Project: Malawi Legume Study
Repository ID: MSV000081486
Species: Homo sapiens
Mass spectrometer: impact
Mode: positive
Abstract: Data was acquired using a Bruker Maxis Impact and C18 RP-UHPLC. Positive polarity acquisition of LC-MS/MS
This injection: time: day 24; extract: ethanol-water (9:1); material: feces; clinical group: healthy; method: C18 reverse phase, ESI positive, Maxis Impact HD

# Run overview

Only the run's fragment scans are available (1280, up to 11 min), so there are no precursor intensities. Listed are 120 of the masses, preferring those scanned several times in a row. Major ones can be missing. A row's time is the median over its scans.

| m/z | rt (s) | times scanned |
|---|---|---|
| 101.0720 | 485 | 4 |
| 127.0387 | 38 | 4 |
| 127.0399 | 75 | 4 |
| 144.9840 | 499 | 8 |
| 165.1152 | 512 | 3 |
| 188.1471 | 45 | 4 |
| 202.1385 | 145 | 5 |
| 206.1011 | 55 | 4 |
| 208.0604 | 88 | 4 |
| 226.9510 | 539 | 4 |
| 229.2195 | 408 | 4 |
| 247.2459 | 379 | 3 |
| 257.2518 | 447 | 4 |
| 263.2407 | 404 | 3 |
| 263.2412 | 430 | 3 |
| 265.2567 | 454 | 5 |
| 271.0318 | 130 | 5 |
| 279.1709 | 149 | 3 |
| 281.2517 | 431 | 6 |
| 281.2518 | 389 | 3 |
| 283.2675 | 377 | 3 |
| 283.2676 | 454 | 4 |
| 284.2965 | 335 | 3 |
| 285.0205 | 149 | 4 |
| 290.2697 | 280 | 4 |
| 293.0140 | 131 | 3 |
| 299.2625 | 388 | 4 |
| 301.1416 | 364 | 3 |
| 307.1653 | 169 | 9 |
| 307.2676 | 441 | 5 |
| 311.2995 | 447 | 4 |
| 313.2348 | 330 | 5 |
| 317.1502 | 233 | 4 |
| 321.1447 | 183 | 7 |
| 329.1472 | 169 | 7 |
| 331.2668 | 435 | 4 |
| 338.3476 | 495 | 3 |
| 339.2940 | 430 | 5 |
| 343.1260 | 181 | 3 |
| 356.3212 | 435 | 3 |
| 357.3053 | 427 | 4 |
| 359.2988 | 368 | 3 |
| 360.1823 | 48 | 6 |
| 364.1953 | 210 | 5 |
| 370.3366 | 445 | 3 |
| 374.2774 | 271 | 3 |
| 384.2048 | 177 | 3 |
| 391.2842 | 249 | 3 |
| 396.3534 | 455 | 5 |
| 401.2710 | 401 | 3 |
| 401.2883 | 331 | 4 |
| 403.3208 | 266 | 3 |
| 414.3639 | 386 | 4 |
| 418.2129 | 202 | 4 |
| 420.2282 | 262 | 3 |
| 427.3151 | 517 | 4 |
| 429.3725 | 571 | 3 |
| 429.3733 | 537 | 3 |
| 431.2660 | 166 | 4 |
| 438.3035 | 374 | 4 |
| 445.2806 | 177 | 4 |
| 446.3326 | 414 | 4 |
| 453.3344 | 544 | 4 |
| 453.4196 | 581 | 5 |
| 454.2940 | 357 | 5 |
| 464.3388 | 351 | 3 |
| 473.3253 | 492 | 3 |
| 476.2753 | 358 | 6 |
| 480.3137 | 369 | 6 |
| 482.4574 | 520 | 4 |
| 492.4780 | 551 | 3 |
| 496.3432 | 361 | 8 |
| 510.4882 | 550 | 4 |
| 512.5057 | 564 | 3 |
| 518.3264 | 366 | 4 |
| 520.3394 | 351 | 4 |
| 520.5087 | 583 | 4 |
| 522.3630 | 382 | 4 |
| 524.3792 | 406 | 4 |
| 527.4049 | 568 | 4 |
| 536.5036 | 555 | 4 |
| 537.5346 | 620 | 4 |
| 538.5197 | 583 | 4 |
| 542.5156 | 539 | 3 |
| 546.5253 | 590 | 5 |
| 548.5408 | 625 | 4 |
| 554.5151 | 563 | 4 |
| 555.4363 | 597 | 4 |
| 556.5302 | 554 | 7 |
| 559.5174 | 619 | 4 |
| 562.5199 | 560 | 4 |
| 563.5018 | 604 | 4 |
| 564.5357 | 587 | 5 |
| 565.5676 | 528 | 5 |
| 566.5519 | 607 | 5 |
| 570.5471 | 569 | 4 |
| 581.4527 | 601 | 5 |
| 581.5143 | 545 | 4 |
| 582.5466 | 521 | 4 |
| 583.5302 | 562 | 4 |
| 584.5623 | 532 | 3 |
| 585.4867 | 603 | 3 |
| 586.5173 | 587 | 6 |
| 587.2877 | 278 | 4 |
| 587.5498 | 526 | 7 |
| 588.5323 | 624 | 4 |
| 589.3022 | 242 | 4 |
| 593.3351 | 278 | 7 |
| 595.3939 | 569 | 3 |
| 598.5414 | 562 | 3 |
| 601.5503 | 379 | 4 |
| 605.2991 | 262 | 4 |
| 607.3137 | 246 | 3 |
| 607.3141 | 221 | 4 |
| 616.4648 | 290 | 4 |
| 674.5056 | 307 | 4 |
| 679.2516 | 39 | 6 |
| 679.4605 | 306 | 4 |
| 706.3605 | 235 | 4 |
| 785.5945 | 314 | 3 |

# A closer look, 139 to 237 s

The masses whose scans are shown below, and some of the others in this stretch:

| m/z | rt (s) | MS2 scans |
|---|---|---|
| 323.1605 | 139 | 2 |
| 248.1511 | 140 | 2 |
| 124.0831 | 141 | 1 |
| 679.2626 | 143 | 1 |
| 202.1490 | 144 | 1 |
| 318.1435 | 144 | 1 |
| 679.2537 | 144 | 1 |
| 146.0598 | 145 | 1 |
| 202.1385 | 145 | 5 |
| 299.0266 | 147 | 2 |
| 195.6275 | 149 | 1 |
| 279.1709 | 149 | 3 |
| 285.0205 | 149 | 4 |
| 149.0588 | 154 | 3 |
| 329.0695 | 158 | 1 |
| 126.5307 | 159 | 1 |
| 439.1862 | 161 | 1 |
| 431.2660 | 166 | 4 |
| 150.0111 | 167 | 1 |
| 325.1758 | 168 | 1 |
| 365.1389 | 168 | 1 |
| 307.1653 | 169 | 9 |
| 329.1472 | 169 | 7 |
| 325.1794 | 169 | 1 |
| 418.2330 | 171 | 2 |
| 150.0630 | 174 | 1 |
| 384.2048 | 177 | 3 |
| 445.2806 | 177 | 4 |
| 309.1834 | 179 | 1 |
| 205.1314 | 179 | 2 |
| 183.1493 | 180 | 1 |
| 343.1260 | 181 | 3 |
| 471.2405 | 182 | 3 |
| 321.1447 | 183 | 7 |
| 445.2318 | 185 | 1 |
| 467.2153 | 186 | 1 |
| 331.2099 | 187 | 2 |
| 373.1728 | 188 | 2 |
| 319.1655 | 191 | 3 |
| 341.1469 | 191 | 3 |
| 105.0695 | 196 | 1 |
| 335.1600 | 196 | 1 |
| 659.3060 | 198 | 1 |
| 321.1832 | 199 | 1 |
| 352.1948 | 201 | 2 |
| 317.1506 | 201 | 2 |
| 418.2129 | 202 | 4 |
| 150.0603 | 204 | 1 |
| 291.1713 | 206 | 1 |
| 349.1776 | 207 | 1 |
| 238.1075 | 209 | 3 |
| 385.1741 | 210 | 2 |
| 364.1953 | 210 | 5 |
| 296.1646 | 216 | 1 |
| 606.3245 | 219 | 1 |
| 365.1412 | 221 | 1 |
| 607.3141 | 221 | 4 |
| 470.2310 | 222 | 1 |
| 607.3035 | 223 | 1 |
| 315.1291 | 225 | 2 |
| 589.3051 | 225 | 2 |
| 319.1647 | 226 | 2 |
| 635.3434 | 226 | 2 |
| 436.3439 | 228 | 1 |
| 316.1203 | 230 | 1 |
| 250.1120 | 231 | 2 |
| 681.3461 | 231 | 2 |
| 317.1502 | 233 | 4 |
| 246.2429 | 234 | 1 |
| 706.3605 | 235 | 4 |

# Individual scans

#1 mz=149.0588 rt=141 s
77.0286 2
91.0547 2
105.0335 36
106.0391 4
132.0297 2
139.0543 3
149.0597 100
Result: Formula candidates: C9H9O2+ 0.59. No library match.

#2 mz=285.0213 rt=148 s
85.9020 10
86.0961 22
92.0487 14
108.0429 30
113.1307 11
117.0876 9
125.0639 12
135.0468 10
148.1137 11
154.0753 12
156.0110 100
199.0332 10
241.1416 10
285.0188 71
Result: [M+H]+ of C10H9ClN4O2S; best candidate, uncertain: Sulfachloropyridazine, Nc1ccc(S(=O)(=O)Nc2ccc(Cl)nn2)cc1.
Structure candidates for C10H9ClN4O2S [M+H]+, most likely first:
- Sulfachloropyridazine, Nc1ccc(S(=O)(=O)Nc2ccc(Cl)nn2)cc1, p=56%
- Sulfaclozine, Nc1ccc(S(=O)(=O)Nc2cncc(Cl)n2)cc1, p=37%
- none of these, p=7%

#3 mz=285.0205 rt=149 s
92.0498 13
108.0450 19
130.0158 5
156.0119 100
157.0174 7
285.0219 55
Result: [M+H]+ of C10H9ClN4O2S, probably Sulfachloropyridazine, Nc1ccc(S(=O)(=O)Nc2ccc(Cl)nn2)cc1. Likely class: Benzene and substituted derivatives.
Structure candidates for C10H9ClN4O2S [M+H]+, most likely first:
- Sulfachloropyridazine, Nc1ccc(S(=O)(=O)Nc2ccc(Cl)nn2)cc1, p=89%
- Sulfaclozine, Nc1ccc(S(=O)(=O)Nc2cncc(Cl)n2)cc1, p=4%
- none of these, p=7%

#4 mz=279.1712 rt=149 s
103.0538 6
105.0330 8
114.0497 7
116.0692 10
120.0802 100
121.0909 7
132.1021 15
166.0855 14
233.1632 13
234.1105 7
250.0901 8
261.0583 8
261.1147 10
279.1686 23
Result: Ion C15H23N2O3+, likely [M+H]+ of C15H22N2O3; structure open. Likely class: Carboxylic acids and derivatives.

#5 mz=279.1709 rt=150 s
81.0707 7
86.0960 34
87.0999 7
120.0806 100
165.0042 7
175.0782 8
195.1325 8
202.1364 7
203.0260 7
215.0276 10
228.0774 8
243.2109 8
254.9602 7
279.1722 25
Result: Tentatively H-Leu-Phe-OH, CC(C)CC(N)C(=O)NC(Cc1ccccc1)C(=O)O or a related isomer (C15H22N2O3, [M+H]+). Likely class: Carboxylic acids and derivatives.

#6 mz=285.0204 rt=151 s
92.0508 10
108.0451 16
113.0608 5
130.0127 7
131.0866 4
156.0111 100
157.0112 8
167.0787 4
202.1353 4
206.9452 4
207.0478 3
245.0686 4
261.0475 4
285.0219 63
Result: [M+H]+ of C10H9ClN4O2S; best candidate, uncertain: Sulfachloropyridazine, Nc1ccc(S(=O)(=O)Nc2ccc(Cl)nn2)cc1. Likely class: Benzene and substituted derivatives. This scan alone may not settle the call.
Structure candidates for C10H9ClN4O2S [M+H]+, most likely first:
- Sulfachloropyridazine, Nc1ccc(S(=O)(=O)Nc2ccc(Cl)nn2)cc1, p=54%
- Sulfaclozine, Nc1ccc(S(=O)(=O)Nc2cncc(Cl)n2)cc1, p=33%
- sulfachlorpyrazine, Nc1ccc(S(=O)(=O)Nc2cnc(Cl)cn2)cc1, p=3%
- none of these, p=10%

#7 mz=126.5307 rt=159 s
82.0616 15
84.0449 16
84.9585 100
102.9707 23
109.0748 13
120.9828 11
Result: Reads as inorganic or metal-containing ion.

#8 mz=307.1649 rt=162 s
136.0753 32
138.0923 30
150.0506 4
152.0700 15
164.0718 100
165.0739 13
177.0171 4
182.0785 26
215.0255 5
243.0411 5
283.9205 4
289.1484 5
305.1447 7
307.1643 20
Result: Tentative composition C16H23N2O4+. This scan alone may not settle the call.

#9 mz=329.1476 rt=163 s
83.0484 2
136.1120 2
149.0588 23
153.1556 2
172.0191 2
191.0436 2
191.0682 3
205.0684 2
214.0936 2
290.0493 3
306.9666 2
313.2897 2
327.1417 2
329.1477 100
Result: [M+Na]+ of C16H22N2O4, probably COc1cc(C=CC(=O)NCCCCNC(C)=O)ccc1O. Likely class: Cinnamic acids and derivatives. Another ion of the same compound would help confirm this.

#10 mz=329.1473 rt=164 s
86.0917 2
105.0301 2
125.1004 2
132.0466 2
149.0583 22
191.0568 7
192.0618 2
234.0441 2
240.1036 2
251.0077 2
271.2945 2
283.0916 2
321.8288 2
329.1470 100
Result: Ion C16H22N2NaO4+, likely [M+Na]+ of C16H22N2O4; structure open. Another ion of the same compound would help confirm this.

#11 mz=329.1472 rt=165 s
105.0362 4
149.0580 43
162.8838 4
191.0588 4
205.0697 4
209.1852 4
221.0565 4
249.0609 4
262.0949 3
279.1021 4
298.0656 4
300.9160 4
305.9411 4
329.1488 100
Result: Tentative composition C16H22N2NaO4+.

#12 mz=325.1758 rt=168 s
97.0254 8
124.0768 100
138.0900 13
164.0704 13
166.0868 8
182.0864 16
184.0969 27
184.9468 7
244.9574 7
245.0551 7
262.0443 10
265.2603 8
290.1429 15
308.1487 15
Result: Neutral losses: NH3 to 308.1487. Tentative composition C16H25N2O5+.

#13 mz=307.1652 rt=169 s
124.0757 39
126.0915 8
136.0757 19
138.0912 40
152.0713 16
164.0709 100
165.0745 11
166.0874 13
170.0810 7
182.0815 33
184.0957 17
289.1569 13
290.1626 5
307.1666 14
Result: Appears at about the same time as scan 9, and the two masses fit one molecule, C16H22N2O4, as [M+Na]+ there and [M+H]+ here. So this ion is probably C16H23N2O4+.

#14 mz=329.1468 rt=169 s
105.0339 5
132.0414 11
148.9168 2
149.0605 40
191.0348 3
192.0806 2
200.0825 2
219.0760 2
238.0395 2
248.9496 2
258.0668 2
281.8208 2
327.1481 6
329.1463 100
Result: Tentative composition C16H22N2NaO4+. Another ion of the same compound would help confirm this.

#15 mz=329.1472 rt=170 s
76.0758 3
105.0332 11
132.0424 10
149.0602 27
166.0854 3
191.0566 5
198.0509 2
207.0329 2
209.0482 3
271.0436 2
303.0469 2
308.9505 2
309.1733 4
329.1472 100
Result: Tentative composition C16H22N2NaO4+.

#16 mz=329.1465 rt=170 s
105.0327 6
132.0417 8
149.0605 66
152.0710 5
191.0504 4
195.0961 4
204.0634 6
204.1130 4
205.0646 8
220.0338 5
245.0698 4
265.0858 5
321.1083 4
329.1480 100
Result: Tentative composition C16H22N2NaO4+. Another ion of the same compound would help confirm this.

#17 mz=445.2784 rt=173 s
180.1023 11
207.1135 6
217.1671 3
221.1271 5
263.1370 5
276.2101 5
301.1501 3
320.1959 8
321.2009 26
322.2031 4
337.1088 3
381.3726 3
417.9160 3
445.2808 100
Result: No confident formula. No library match.

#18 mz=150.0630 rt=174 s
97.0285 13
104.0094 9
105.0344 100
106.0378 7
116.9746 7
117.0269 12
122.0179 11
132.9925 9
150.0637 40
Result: The ion is C9H9O2+. The selected precursor is its M+1 isotope peak.

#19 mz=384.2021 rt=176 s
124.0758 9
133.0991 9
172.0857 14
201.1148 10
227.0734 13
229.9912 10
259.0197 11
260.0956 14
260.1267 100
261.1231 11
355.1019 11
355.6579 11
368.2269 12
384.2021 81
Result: No confident formula. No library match.

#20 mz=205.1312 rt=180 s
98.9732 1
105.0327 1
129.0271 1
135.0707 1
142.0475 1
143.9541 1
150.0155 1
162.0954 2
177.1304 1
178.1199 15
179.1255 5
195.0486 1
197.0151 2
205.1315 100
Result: Neutral losses: HCN to 178.1199. The ion is C10H18N2NaO+. This scan alone may not settle the call.

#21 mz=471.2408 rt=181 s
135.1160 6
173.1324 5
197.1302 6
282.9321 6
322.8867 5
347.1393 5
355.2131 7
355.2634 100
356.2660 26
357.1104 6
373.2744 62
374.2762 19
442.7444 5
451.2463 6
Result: Tentative composition C24H39O7S+.

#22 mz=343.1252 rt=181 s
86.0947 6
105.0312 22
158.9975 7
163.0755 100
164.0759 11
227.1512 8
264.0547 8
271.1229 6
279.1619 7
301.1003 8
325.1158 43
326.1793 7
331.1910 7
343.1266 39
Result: Neutral losses: H2O to 325.1158. Ion C16H20N2NaO5+, likely [M+Na]+ of C16H20N2O5; structure open. Another ion of the same compound would help confirm this.

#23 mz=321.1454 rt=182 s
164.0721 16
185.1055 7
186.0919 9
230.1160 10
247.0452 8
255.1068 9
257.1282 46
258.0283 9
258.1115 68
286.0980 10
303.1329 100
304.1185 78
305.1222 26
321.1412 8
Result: Comes out with scan 22, and together they fit one molecule, C16H20N2O5, as [M+Na]+ there and [M+H]+ here. So this ion is probably C16H21N2O5+.

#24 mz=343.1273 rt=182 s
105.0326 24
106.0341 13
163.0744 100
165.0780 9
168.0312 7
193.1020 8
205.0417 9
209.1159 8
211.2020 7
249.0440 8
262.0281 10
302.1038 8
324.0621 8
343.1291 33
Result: Tentative composition C16H20N2NaO5+. Another ion of the same compound would help confirm this.

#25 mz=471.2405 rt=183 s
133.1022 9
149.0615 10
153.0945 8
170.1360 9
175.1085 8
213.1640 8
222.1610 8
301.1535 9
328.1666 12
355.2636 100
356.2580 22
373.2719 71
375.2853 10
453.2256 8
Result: Ion C24H39O7S+, likely [M+H]+ of C24H38O7S; structure open.

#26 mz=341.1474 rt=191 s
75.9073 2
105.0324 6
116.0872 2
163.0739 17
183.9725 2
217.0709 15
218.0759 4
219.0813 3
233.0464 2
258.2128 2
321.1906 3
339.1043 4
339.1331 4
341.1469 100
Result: Tentative composition C17H22N2NaO4+. This scan alone may not settle the call.

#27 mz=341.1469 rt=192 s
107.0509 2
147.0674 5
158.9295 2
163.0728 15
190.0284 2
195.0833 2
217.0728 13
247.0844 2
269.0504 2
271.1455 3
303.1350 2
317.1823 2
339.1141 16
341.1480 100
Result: Tentative composition C17H22N2NaO4+. This scan alone may not settle the call.

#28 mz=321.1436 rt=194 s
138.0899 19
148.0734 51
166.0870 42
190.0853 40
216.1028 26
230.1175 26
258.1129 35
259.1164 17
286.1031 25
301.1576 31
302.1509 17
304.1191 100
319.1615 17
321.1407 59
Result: This mass peaks at the same time as that of scan 22, and the two masses fit one molecule, C16H20N2O5, as [M+Na]+ there and [M+H]+ here. Going by this scan only: Formula candidates: C16H21N2O5+ 0.76. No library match.

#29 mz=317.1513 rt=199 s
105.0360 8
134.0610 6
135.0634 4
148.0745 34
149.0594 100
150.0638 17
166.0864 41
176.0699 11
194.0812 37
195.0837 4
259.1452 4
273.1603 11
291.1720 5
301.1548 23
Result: Neutral losses: CO2 to 273.1603. Tentative composition C17H21N2O4+. This scan alone may not settle the call.

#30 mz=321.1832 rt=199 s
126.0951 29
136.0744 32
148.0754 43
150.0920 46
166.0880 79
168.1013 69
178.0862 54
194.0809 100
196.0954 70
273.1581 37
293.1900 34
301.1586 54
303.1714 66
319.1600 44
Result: Neutral losses: H2O to 303.1714, CO to 293.1900. Tentative composition C17H25N2O4+.

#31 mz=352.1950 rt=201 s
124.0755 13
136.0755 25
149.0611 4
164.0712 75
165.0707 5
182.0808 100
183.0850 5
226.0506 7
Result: Formula candidates: C19H30NO3S+ 0.66; C15H30NO8+ 0.19. The first would be C19H29NO3S as [M+H]+. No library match.

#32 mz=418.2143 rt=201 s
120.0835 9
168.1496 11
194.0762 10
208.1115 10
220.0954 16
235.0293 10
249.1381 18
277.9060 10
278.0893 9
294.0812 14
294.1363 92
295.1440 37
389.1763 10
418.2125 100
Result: Tentative composition C25H28N3O3+. This scan alone may not settle the call.

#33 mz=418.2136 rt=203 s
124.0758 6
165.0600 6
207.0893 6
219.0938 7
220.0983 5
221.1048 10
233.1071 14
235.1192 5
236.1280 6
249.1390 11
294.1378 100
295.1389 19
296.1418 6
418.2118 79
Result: Tentative composition C25H28N3O3+. This scan alone may not settle the call.
Structure candidates, most likely first:
- Milveterol, O=CNc1cc(C(O)CNCCc2ccc(NCC(O)c3ccccc3)cc2)ccc1O as [M+H-H2O]+, p=9%
- CCc1cc(C(=O)OOCc2ccccc2)c(C)nc1-c1ccc2c(ccn2C)c1 as [M+NH4]+, p=3%
- none of these, p=88%

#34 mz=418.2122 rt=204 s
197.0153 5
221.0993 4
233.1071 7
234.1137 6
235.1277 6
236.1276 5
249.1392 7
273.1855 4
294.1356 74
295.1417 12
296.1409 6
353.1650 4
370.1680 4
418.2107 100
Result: Ion C25H28N3O3+, likely [M+H]+ of C25H27N3O3; structure open. This scan alone may not settle the call.

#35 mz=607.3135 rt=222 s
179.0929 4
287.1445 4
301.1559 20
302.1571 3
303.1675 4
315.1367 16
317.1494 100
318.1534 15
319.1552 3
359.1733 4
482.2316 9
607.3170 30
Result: Ion C33H43N4O7+, likely [M+H]+ of C33H42N4O7; structure open.
Structure candidates for C33H42N4O7 [M+H]+, most likely first:
- C=CC1=C(C)C(Cc2[nH]c(Cc3[nH]c(C=C4NC(=O)C(C)C4CC)c(C)c3CCC(=O)O)c(CC(O)C(=O)O)c2C)NC1=O, p=8%
- C=CC1=C(C)C(Cc2[nH]c(Cc3[nH]c(C=C4NC(=O)C(C)C4CCO)c(C)c3CCC(=O)O)c(CCC(=O)O)c2C)NC1=O, p=4%
- C=CC1=C(C)C(Cc2[nH]c(Cc3[nH]c(C=C4NC(=O)C(C)C4C(C)O)c(C)c3CCC(=O)O)c(CCC(=O)O)c2C)NC1=O, p=4%
- CC=C1C(=O)NC(Cc2[nH]c(Cc3[nH]c(C=C4NC(=O)C(C)C4CC)c(C)c3CCC(=O)O)c(CCC(=O)O)c2C)C1=CO, p=3%
- none of these, p=81%

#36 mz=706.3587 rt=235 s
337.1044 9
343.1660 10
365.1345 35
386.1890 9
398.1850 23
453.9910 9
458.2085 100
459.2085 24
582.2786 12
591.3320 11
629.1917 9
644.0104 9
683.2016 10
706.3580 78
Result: Formula candidates: C33H57NO13P+ 0.15. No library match.

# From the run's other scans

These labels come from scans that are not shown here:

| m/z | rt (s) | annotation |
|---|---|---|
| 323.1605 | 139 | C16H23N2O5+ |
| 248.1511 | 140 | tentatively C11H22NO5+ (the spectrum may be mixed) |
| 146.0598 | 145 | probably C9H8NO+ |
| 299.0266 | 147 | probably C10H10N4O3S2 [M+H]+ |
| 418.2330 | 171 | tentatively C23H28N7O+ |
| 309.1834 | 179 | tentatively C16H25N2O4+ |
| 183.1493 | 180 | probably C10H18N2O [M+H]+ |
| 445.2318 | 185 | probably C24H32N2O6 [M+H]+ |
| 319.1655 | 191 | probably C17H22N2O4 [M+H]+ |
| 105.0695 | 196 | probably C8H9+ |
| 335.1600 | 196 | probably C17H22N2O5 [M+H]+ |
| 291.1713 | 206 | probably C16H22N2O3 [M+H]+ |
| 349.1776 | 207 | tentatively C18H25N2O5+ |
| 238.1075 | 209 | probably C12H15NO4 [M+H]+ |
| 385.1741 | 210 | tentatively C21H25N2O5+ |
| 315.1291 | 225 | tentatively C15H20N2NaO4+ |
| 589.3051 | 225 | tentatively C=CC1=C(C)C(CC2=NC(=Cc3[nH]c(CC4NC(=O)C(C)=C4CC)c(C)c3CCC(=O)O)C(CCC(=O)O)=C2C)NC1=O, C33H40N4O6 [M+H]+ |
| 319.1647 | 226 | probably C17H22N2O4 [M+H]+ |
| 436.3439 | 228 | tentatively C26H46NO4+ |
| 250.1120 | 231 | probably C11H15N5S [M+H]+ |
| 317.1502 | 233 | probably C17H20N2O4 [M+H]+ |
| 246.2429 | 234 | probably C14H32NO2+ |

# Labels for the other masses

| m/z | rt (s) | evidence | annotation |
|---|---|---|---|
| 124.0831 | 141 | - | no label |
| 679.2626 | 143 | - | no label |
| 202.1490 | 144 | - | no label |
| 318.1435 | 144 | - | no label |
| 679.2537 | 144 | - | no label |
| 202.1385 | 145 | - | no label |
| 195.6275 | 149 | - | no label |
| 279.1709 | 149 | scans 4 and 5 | tentatively H-Leu-Phe-OH or an isomer, C15H22N2O3 [M+H]+ |
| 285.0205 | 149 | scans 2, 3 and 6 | likely Sulfachloropyridazine, C10H9ClN4O2S [M+H]+, often an added standard |
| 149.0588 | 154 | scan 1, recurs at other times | no label (perhaps background, or a peak's tail) |
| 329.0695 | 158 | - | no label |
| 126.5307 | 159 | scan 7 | probably an inorganic or metal-containing ion |
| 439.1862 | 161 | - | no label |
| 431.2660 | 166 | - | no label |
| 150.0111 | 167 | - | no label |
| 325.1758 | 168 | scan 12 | tentatively C16H25N2O5+ |
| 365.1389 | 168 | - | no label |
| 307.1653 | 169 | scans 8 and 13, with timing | probably [M+H]+ of the molecule that gives 329.1472 (likely COc1cc(C=CC(=O)NCCCCNC(C)=O)ccc1O) |
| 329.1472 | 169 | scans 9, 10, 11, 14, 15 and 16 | likely COc1cc(C=CC(=O)NCCCCNC(C)=O)ccc1O, C16H22N2O4 [M+Na]+ |
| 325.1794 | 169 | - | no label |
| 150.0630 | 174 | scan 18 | perhaps an isotope peak of C9H9O2+ |
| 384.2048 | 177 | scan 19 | no label |
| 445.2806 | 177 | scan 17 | no label |
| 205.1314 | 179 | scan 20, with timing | probably [M+Na]+ of the molecule that gives 183.1493 (C10H18N2O) |
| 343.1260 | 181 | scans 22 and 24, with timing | probably [M+Na]+ of the molecule that gives 321.1447 (C16H20N2O5) |
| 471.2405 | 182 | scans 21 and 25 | probably C24H38O7S [M+H]+ |
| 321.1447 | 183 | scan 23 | probably C16H20N2O5 [M+H]+ |
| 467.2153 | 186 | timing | probably [M+Na]+ of the molecule that gives 445.2318 (C24H32N2O6) |
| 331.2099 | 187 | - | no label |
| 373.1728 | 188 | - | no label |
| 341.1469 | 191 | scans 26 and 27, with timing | probably [M+Na]+ of the molecule that gives 319.1655 (C17H22N2O4) |
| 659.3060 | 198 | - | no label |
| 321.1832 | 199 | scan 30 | tentatively C17H25N2O4+ |
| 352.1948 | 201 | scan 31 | no label |
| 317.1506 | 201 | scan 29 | tentatively C17H21N2O4+ |
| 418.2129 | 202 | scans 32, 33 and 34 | probably C25H27N3O3 [M+H]+ |
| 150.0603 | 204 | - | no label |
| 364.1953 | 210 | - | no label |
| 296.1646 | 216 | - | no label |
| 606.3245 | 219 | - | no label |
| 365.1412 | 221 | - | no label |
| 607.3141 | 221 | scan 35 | probably C33H42N4O7 [M+H]+ |
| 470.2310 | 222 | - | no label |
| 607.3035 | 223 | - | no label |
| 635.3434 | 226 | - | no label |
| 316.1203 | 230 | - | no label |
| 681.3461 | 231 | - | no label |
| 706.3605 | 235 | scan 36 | no label |

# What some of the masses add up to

- At 169 s, 2 masses probably come from one molecule, likely COc1cc(C=CC(=O)NCCCCNC(C)=O)ccc1O (C16H22N2O4): 329.1472 [M+Na]+ and 307.1653 [M+H]+.
- At 180 s, 2 masses probably come from one molecule, C10H18N2O: 183.1493 [M+H]+ and 205.1314 [M+Na]+.
- At 183 s, 2 masses probably come from one molecule, C16H20N2O5: 321.1447 [M+H]+ and 343.1260 [M+Na]+.
- At 185 s, 2 masses probably come from one molecule, C24H32N2O6: 445.2318 [M+H]+ and 467.2153 [M+Na]+.
- At 191 s, 2 masses probably come from one molecule, C17H22N2O4: 319.1655 [M+H]+ and 341.1469 [M+Na]+.